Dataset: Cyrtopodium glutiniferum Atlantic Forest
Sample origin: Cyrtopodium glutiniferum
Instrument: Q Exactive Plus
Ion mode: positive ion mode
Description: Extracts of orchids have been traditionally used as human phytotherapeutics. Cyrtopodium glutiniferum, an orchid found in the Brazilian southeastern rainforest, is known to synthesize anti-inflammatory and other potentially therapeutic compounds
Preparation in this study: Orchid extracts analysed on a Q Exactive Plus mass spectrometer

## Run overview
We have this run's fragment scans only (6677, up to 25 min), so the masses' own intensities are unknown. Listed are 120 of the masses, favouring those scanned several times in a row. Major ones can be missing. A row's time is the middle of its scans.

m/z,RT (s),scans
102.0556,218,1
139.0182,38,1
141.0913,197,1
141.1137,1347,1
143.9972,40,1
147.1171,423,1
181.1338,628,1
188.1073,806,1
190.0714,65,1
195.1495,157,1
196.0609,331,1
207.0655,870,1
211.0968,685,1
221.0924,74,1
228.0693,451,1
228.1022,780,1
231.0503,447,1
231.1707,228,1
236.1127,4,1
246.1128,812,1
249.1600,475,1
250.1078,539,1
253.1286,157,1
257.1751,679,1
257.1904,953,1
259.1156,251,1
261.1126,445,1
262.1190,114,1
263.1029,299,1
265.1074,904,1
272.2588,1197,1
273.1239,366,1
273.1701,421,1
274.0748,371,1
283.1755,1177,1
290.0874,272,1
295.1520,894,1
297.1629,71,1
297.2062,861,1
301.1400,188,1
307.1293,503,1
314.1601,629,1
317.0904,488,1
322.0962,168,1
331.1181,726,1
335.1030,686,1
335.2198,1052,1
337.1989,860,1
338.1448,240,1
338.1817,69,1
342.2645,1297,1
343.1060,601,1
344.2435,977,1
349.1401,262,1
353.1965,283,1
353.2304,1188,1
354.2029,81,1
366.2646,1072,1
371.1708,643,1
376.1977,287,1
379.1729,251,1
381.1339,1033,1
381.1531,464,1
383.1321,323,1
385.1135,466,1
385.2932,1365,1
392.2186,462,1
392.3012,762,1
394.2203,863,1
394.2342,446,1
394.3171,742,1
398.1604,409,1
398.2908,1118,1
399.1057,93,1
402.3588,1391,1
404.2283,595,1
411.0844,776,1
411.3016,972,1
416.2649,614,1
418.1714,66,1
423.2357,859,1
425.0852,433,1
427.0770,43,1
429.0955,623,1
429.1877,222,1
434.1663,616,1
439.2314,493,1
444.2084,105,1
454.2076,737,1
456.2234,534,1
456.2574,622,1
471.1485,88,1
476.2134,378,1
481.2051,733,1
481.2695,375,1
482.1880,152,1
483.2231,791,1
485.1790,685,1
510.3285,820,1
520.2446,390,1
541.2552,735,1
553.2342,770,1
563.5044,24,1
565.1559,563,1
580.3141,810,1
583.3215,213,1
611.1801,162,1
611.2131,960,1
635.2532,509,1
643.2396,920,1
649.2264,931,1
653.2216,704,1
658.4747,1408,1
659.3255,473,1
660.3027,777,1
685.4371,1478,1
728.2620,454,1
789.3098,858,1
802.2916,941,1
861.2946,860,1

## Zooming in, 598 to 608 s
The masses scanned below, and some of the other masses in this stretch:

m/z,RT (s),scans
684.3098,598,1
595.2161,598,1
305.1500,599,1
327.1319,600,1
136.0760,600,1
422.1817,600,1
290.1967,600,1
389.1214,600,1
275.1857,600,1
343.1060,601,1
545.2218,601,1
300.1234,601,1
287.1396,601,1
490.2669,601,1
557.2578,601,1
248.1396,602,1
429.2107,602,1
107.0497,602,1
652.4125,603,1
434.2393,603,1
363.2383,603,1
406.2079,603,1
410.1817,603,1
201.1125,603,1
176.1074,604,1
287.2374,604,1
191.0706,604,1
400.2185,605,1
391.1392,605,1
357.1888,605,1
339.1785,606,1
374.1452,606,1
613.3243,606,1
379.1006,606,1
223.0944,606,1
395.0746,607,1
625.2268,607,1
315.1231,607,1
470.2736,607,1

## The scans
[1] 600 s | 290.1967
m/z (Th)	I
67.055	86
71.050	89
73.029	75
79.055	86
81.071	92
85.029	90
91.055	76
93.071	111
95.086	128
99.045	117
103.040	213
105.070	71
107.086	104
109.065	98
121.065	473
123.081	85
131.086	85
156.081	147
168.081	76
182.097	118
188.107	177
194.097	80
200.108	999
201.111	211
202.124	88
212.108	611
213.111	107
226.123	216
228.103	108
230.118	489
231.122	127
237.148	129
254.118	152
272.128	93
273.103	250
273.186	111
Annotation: Low-mass fragments fit 103.040 C4H7O3+, 99.045 C5H7O2+, 95.086 C7H11+, 85.029 C4H5O2+, 81.071 C6H9+, 79.055 C6H7+, 73.029 C3H5O2+, 71.050 C4H7O+, 67.055 C5H7+. Formula: undetermined. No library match.

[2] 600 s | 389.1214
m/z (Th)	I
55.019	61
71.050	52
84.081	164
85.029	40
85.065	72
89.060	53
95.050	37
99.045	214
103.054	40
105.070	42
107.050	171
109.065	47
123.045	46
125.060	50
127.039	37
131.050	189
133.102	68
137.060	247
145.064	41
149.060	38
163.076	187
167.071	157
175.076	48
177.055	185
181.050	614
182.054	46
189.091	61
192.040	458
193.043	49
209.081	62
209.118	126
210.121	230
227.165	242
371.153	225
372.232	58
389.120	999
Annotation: Low-mass fragments fit 133.102 C10H13+, 127.039 C6H7O3+, 125.060 C7H9O2+, 123.045 C7H7O2+, 109.065 C7H9O+, 107.050 C7H7O+, 105.070 C8H9+, 103.054 C8H7+, 99.045 C5H7O2+, 95.050 C6H7O+, 89.060 C4H9O2+, 85.065 C5H9O+, 85.029 C4H5O2+, 84.081 C5H10N+, 71.050 C4H7O+. Often a marker: 84.081 (lysine or pipecolate immonium); isomers are possible. Formula: undetermined. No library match.

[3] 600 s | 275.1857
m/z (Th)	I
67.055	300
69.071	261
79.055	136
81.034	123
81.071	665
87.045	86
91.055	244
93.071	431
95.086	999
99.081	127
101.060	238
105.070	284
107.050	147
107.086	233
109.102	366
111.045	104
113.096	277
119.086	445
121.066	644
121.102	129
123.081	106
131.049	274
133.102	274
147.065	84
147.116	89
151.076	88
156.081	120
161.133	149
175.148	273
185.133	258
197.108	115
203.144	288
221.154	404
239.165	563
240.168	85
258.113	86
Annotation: Likely formula C14H26O5 ([M+H]+, ion C14H27O5+).
Peak formulas, by exact mass:
67.055 C5H7+
69.071 C5H9+
79.055 C6H7+
81.034 C5H5O+
81.071 C6H9+
87.045 C4H7O2+
91.055 C7H7+
93.071 C7H9+
95.086 C7H11+
99.081 C6H11O+
101.060 C5H9O2+
105.070 C8H9+
107.050 C7H7O+
107.086 C8H11+
109.102 C8H13+
111.045 C6H7O2+
113.096 C7H13O+
119.086 C9H11+
121.066 C8H9O+
121.102 C9H13+
123.081 C8H11O+
131.049 C9H7O+
133.102 C10H13+
147.065 C6H11O4+
151.076 C9H11O2+
161.133 C12H17+
175.148 C13H19+
185.133 C14H17+
203.144 C14H19O+
239.165 C14H23O3+ (loss of 2 H2O)

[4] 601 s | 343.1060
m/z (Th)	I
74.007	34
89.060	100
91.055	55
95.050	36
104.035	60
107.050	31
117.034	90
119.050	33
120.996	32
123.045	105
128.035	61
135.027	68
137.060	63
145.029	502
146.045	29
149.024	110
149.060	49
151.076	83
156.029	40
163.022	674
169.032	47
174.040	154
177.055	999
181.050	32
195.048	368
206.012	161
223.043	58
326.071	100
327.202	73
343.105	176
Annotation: Likely formula C16H20N2O4 ([M+K]+, ion C16H20KN2O4+). Class: Pyridines and derivatives. Another ion of the same compound would help confirm this.
Peak formulas, by exact mass:
91.055 C7H7+
104.035 C3H6NO3+
117.034 C8H5O+
123.045 C7H7O2+
128.035 C5H6NO3+
137.060 C8H9O2+
145.029 C9H5O2+
149.024 C8H5O3+
149.060 C9H9O2+
151.076 C9H11O2+
156.029 C6H6NO4+
177.055 C10H9O3+
343.105 C16H20KN2O4+ precursor

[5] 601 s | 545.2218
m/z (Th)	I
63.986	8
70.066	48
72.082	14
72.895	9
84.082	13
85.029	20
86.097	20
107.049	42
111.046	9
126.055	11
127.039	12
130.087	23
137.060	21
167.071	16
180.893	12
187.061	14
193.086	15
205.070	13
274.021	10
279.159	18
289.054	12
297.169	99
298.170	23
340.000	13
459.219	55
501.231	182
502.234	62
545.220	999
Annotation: Low-mass fragments fit 130.087 C6H12NO2+, 126.055 C6H8NO2+, 107.049 C7H7O+, 86.097 C5H12N+, 85.029 C4H5O2+, 84.082 C5H10N+, 72.082 C4H10N+, 70.066 C4H8N+. Often a marker: 70.066 (proline immonium); isomers are possible. Formula: undetermined. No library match.

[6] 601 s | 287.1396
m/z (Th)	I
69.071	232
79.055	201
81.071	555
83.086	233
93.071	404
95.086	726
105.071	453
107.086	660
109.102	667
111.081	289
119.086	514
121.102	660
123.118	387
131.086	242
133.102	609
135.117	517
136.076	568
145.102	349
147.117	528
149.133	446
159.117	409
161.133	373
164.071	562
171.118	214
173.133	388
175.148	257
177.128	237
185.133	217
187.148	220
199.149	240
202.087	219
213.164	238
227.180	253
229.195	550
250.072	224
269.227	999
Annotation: Composition C16H19N2O3+; not identified further. This scan alone may not settle the call.
Peak formulas, by exact mass:
69.071 C5H9+
79.055 C6H7+
81.071 C6H9+
83.086 C6H11+
93.071 C7H9+
95.086 C7H11+
105.071 C8H9+
107.086 C8H11+
109.102 C8H13+
111.081 C7H11O+
119.086 C9H11+
121.102 C9H13+
123.118 C9H15+
131.086 C10H11+
133.102 C10H13+
135.117 C10H15+
136.076 C8H10NO+
145.102 C11H13+
147.117 C11H15+
159.117 C12H15+
161.133 C12H17+
164.071 C9H10NO2+
171.118 C13H15+
173.133 C13H17+
175.148 C13H19+
177.128 C12H17O+
185.133 C14H17+
187.148 C14H19+ (loss of C2N2O3)
199.149 C15H19+ (loss of CN2O3)
202.087 C12H12NO2+ (loss of C4H7NO)

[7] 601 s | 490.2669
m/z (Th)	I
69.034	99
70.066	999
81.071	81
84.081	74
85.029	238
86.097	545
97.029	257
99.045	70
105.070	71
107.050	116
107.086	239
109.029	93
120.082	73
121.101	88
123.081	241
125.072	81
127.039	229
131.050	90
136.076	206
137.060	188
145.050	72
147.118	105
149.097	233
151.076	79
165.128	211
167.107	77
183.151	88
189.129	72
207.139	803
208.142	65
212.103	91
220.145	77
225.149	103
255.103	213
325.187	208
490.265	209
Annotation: Low-mass fragments fit 149.097 C10H13O+, 147.118 C11H15+, 136.076 C8H10NO+, 127.039 C6H7O3+, 125.072 C6H9N2O+, 123.081 C8H11O+, 121.101 C9H13+, 120.082 C8H10N+, 109.029 C6H5O2+, 107.086 C8H11+, 107.050 C7H7O+, 105.070 C8H9+, 99.045 C5H7O2+, 97.029 C5H5O2+, 86.097 C5H12N+, 85.029 C4H5O2+, 84.081 C5H10N+, 81.071 C6H9+, 70.066 C4H8N+, 69.034 C4H5O+. Often a marker: 136.076 (tyrosine immonium), 86.097 (leucine or isoleucine immonium), 70.066 (proline immonium); isomers are possible. Formula candidates: C23H40NO10+ 0.25. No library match.

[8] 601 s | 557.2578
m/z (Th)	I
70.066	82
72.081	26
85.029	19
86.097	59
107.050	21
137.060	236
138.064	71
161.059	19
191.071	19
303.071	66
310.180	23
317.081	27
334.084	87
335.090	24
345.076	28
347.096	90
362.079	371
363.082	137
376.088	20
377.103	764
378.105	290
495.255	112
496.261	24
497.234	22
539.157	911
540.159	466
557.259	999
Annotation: Low-mass fragments fit 137.060 C8H9O2+, 86.097 C5H12N+, 70.066 C4H8N+. Formula: undetermined. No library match.

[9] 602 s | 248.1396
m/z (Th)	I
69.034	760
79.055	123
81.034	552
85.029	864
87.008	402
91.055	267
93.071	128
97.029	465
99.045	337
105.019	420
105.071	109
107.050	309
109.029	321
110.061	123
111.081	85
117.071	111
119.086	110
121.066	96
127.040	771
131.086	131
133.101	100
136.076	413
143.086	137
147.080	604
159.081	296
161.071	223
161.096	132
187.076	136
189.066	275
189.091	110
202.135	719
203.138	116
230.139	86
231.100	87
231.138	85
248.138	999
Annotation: Neutral losses: CH2O2 to 202.135, C3H9N to 189.066. Low-mass fragments fit 143.086 C11H11+, 131.086 C10H11+, 121.066 C8H9O+, 119.086 C9H11+, 117.071 C9H9+, 111.081 C7H11O+, 110.061 C6H8NO+, 109.029 C6H5O2+, 107.050 C7H7O+, 105.071 C8H9+, 99.045 C5H7O2+, 97.029 C5H5O2+, 93.071 C7H9+, 91.055 C7H7+, 85.029 C4H5O2+, 81.034 C5H5O+, 79.055 C6H7+, 69.034 C4H5O+. Often a marker: 91.055 (benzyl or tropylium); isomers are possible. Formula: undetermined. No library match.

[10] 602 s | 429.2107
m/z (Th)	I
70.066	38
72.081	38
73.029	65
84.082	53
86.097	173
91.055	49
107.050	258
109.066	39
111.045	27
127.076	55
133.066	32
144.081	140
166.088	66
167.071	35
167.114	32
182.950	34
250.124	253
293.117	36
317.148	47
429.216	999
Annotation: Low-mass fragments fit 166.088 C9H12NO2+, 144.081 C10H10N+, 127.076 C7H11O2+, 111.045 C6H7O2+, 109.066 C7H9O+, 107.050 C7H7O+, 91.055 C7H7+, 86.097 C5H12N+, 84.082 C5H10N+, 73.029 C3H5O2+, 72.081 C4H10N+, 70.066 C4H8N+. Often a marker: 91.055 (benzyl or tropylium), 86.097 (leucine or isoleucine immonium), 84.082 (lysine or pipecolate immonium); isomers are possible. Formula: undetermined. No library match.

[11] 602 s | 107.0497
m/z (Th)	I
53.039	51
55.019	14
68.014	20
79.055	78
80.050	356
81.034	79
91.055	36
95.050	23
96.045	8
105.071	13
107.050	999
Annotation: Composition C7H7O+; not identified further.

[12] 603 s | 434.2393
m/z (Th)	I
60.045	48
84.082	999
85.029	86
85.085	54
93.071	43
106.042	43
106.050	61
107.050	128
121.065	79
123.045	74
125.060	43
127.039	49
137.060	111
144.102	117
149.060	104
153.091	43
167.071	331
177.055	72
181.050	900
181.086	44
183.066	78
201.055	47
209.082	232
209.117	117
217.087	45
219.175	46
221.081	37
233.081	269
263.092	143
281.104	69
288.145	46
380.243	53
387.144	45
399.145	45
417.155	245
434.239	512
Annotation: Best ion formula, uncertain: C20H36NO9+. Another ion of the same compound would help confirm this.
Peak formulas, by exact mass:
60.045 C2H6NO+
84.082 C5H10N+
85.029 C4H5O2+
93.071 C7H9+
106.050 C3H8NO3+
107.050 C7H7O+
121.065 C8H9O+
123.045 C7H7O2+
125.060 C7H9O2+
127.039 C6H7O3+
137.060 C8H9O2+
144.102 C7H14NO2+
149.060 C9H9O2+
153.091 C9H13O2+
167.071 C9H11O3+
177.055 C10H9O3+
181.050 C9H9O4+
183.066 C9H11O4+
201.055 C12H9O3+
209.082 C11H13O4+
217.087 C13H13O3+
219.175 C15H23O+
233.081 C13H13O4+
434.239 C20H36NO9+ precursor

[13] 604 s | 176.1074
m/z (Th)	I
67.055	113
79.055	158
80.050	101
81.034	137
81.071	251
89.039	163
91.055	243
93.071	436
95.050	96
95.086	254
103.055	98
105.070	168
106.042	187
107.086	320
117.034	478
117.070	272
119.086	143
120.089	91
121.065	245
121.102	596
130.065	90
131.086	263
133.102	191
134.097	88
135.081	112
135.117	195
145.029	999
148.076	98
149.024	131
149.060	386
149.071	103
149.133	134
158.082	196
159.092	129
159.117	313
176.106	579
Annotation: Neutral losses: HNCO to 133.102, CH3NO to 131.086, C3H9N to 117.034. Low-mass fragments fit 135.081 C9H11O+, 134.097 C9H12N+, 133.102 C10H13+, 131.086 C10H11+, 130.065 C9H8N+, 121.102 C9H13+, 121.065 C8H9O+, 119.086 C9H11+, 117.070 C9H9+, 107.086 C8H11+, 105.070 C8H9+, 103.055 C8H7+, 95.086 C7H11+, 95.050 C6H7O+, 93.071 C7H9+, 91.055 C7H7+, 89.039 C7H5+, 81.071 C6H9+, 81.034 C5H5O+, 80.050 C5H6N+, 79.055 C6H7+, 67.055 C5H7+. Often a marker: 91.055 (benzyl or tropylium); isomers are possible. Formula: undetermined. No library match.

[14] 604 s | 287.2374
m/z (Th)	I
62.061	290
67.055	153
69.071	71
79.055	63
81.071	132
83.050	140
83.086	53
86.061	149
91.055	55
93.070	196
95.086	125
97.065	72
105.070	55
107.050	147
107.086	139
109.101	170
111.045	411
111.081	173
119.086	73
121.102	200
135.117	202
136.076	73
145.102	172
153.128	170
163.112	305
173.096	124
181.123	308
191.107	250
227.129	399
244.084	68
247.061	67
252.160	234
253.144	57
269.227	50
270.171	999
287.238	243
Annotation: Composition C20H31O+; not identified further. Some main peaks are unassigned, so the spectrum may be mixed.

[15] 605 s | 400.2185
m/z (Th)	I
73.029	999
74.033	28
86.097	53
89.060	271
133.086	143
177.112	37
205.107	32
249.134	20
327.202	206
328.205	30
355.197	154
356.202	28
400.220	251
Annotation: Best ion formula, uncertain: C16H34NO10+.
Ranked candidates for C16H30O10 [M+NH4]+:
O=C(O)CCOCCOCCOCCOCCOCCOCCC(=O)O, p=0.38
O=COCCOCCOCCOCCOCCOCCOCCOC=O (in silico), p=0.03
not listed, p=0.59
Peak formulas, by exact mass:
73.029 C3H5O2+
89.060 C4H9O2+
133.086 C6H13O3+
327.202 C14H31O8+ (loss of C2H3NO2)
355.197 C15H31O9+ (loss of CH3NO)
400.220 C16H34NO10+ precursor

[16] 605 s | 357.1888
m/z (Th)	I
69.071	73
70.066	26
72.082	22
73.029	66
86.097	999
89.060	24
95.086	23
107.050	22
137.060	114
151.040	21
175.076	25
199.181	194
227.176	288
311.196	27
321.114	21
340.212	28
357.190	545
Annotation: Low-mass fragments fit 86.097 C5H12N+, 73.029 C3H5O2+, 69.071 C5H9+. Often a marker: 86.097 (leucine or isoleucine immonium); isomers are possible. Formula: undetermined. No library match.

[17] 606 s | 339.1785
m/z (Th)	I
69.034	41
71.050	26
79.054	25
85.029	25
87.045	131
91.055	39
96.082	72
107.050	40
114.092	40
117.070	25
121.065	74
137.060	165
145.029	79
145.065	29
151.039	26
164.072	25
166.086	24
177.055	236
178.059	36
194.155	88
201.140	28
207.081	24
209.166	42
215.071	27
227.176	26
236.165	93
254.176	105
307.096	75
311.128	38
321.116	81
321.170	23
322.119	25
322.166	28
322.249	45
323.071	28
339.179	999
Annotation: Low-mass fragments fit 145.065 C10H9O+, 121.065 C8H9O+, 117.070 C9H9+, 114.092 C6H12NO+, 107.050 C7H7O+, 96.082 C6H10N+, 91.055 C7H7+, 87.045 C4H7O2+, 85.029 C4H5O2+, 79.054 C6H7+, 69.034 C4H5O+. Often a marker: 91.055 (benzyl or tropylium); isomers are possible. Formula: undetermined. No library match.

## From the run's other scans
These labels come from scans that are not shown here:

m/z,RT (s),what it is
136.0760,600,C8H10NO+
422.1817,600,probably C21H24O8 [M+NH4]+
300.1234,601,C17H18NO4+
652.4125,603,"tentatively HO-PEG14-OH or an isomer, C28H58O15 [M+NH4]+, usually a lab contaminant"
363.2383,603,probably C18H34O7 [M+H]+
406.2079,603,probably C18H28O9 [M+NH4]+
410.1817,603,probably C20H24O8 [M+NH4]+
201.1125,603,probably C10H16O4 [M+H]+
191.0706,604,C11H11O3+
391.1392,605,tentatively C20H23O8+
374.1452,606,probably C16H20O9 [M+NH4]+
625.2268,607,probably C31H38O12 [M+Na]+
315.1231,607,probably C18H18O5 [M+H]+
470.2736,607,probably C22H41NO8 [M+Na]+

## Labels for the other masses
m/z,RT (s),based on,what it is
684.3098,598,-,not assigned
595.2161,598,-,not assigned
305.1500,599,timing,probably [M+H]+ of the molecule that gives 343.1060 (C16H20N2O4)
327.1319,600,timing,probably [M+Na]+ of the molecule that gives 343.1060 (C16H20N2O4)
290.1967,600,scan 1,not assigned
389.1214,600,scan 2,not assigned
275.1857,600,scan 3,probably C14H26O5 [M+H]+
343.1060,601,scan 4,probably C16H20N2O4 [M+K]+
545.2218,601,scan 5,not assigned
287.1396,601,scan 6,probably C16H19N2O3+
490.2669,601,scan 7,not assigned
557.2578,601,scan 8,not assigned
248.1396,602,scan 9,not assigned
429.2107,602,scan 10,not assigned
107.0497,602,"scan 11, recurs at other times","probably C7H7O+ (perhaps background, or a peak's tail)"
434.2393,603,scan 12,tentatively C20H36NO9+
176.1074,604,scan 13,not assigned
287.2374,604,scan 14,probably C20H31O+ (the spectrum may be mixed)
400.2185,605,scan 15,tentatively C16H34NO10+
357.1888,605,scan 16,not assigned
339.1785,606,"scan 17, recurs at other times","not assigned (perhaps background, or a peak's tail)"
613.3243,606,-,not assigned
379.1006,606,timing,probably [M+Na]+ of the molecule that gives 374.1452 (C16H20O9)
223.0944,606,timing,probably [M+Na]+ of the molecule that gives 201.1125 (C10H16O4)
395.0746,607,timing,probably [M+K]+ of the molecule that gives 374.1452 (C16H20O9)

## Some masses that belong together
- At 601 s, 3 masses probably come from one molecule, C16H20N2O4: 343.1060 [M+K]+, 305.1500 [M+H]+ and 327.1319 [M+Na]+.
- At 603 s, 2 masses probably come from one molecule, C10H16O4: 201.1125 [M+H]+ and 223.0944 [M+Na]+.
- At 606 s, 3 masses probably come from one molecule, C16H20O9: 374.1452 [M+NH4]+, 379.1006 [M+Na]+ and 395.0746 [M+K]+.